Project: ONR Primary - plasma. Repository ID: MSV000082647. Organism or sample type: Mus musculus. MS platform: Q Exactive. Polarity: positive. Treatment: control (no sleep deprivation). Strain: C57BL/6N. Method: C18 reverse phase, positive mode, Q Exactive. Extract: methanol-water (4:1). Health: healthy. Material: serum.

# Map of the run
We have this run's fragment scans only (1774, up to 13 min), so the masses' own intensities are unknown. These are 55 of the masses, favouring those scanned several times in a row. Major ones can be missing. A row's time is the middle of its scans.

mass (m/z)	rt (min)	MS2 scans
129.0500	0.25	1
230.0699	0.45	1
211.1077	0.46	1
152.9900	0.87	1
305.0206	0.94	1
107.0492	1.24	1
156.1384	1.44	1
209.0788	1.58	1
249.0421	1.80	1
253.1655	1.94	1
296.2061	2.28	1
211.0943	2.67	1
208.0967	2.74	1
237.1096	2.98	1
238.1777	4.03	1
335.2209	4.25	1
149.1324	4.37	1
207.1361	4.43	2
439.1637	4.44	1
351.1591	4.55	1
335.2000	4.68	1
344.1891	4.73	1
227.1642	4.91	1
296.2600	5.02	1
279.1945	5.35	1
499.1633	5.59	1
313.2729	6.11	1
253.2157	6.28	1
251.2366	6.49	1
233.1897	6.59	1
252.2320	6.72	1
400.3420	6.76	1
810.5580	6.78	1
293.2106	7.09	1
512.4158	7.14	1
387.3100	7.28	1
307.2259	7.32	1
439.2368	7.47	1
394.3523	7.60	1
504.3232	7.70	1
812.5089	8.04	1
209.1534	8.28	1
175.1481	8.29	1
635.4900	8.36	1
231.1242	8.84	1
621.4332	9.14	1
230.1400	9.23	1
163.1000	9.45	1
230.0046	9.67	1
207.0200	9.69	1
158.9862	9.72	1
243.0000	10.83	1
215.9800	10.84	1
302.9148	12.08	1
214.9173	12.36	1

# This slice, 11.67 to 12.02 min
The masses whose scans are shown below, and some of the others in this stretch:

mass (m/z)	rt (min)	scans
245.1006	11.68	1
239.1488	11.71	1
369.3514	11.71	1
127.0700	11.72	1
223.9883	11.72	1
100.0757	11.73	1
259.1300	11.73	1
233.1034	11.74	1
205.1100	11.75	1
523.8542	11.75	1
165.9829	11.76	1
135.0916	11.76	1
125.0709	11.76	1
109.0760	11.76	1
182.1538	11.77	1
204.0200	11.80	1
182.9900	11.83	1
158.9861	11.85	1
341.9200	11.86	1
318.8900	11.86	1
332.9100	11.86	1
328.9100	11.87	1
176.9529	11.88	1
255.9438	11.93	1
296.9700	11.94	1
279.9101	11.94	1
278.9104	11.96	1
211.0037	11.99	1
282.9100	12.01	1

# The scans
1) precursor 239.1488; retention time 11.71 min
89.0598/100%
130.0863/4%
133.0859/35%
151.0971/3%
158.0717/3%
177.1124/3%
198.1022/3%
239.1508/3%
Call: Likely pentaethylene glycol, OCCOCCOCCOCCOCCO (C10H22O6, [M+H]+). Class: Organooxygen compounds.
Peak formulas, by exact mass: 239.1508 C10H23O6+ precursor | 133.0859 C6H13O3+ from *CCOCCOCCO | 89.0598 C4H9O2+ from *CCOCCO
Ranked candidates for C10H22O6 [M+H]+: pentaethylene glycol, OCCOCCOCCOCCOCCO (0.88) | not listed (0.12)

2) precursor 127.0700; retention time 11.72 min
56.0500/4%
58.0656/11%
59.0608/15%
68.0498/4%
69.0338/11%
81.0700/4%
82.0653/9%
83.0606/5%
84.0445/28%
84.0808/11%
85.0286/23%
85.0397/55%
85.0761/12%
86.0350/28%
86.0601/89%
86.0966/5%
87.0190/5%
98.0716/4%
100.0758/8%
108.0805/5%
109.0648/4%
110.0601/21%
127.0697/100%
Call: Unknown.

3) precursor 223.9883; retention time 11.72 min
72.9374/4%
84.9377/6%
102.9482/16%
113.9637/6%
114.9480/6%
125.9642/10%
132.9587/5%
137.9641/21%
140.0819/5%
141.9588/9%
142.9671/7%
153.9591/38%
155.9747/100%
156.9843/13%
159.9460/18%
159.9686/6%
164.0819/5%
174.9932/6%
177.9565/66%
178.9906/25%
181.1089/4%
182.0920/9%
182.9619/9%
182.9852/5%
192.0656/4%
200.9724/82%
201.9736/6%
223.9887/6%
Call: Likely inorganic or metal-containing ion.

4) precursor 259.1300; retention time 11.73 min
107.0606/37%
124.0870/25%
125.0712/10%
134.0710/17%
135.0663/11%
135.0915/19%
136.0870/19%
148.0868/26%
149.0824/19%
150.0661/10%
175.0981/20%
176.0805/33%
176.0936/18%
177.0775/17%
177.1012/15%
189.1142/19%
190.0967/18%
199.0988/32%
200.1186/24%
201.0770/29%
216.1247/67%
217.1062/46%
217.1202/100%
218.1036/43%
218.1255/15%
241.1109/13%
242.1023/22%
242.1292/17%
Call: Precursor loses C2H2O to 217.1202, HNCO to 216.1247. Low-mass fragments fit 149.0824 C7H9N4+, 148.0868 C8H10N3+, 136.0870 C7H10N3+, 135.0915 C8H11N2+, 135.0663 C6H7N4+, 134.0710 C7H8N3+, 125.0712 C6H9N2O+, 124.0870 C6H10N3+, 107.0606 C6H7N2+.

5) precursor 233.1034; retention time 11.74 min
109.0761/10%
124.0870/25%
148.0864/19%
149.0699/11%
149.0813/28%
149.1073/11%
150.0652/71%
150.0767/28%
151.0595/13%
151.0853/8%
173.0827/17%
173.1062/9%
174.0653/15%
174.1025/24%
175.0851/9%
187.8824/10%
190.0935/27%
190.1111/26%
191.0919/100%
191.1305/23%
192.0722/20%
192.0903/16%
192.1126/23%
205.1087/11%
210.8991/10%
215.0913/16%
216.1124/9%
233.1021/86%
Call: Ion formula probably C11H13N4O2+.
Peak formulas, by exact mass: 233.1021 C11H13N4O2+ precursor | 205.1087 C10H13N4O+ | 191.0919 C9H11N4O+ | 174.1025 C10H12N3+ | 174.0653 C9H8N3O+ | 173.0827 C9H9N4+ | 150.0652 C7H8N3O+ | 149.1073 C9H13N2+ | 149.0813 C7H9N4+ | 148.0864 C8H10N3+ | 124.0870 C6H10N3+ | 109.0761 C6H9N2+

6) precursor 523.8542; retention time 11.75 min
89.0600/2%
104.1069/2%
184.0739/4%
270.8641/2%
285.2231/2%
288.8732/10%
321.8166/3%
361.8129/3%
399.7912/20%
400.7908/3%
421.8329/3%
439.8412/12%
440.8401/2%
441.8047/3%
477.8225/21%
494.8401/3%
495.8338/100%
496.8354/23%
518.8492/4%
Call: Likely inorganic or metal-containing ion.

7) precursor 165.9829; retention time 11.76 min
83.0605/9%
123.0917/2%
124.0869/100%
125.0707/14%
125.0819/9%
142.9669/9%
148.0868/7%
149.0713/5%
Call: Not annotated.

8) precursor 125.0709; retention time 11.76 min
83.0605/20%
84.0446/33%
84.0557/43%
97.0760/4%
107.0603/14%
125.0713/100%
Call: The ion is C6H9N2O+. Class: Diazines.
Peak formulas, by exact mass: 125.0713 C6H9N2O+ precursor | 107.0603 C6H7N2+ | 97.0760 C5H9N2+ | 84.0446 C4H6NO+ | 83.0605 C4H7N2+

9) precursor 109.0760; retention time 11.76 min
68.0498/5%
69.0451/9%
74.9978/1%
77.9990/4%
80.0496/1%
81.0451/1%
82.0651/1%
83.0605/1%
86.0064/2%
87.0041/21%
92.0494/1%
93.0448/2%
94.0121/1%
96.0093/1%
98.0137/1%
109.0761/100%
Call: Likely formula C6H8N2 ([M+H]+, ion C6H9N2+).

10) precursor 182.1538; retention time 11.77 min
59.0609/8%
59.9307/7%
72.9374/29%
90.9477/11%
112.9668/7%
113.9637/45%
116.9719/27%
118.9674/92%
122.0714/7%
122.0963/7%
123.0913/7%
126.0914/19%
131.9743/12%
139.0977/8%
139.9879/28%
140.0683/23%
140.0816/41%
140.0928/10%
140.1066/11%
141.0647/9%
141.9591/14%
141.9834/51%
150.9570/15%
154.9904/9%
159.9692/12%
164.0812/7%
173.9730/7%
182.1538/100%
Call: Ion formula probably C11H20NO+. This spectrum alone may not be enough to confirm it. Much of the strong signal is not assigned to this ion.

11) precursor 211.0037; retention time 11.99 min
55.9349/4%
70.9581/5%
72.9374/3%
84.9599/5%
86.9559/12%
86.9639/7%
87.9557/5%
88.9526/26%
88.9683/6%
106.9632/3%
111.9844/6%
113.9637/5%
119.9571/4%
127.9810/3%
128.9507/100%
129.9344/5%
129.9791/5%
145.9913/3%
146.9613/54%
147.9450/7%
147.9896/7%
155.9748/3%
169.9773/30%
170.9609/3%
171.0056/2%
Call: Likely inorganic or metal-containing ion.

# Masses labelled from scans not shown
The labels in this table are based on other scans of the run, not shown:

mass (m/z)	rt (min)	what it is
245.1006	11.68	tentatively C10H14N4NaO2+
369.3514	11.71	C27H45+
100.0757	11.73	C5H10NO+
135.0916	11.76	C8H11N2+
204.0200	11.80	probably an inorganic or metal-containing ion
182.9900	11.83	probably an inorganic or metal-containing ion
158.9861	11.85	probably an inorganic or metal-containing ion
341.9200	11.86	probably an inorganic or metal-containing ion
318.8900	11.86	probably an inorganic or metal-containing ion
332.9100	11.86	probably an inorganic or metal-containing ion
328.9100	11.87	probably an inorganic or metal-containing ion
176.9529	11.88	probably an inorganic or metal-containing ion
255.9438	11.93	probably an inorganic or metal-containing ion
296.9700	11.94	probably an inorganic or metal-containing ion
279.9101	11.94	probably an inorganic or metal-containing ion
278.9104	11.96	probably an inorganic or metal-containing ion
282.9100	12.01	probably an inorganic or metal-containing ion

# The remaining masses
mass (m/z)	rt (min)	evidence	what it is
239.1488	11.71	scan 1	likely pentaethylene glycol, C10H22O6 [M+H]+, usually a lab contaminant
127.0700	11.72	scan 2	no label
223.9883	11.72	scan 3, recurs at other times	probably an inorganic or metal-containing ion (perhaps background, or a peak's tail)
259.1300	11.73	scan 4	no label
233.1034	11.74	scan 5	tentatively C11H13N4O2+
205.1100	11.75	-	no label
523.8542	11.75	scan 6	probably an inorganic or metal-containing ion
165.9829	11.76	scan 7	no label
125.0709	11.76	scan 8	C6H9N2O+
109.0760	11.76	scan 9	probably C6H8N2 [M+H]+
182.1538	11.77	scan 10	tentatively C11H20NO+ (the spectrum may be mixed)
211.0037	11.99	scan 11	probably an inorganic or metal-containing ion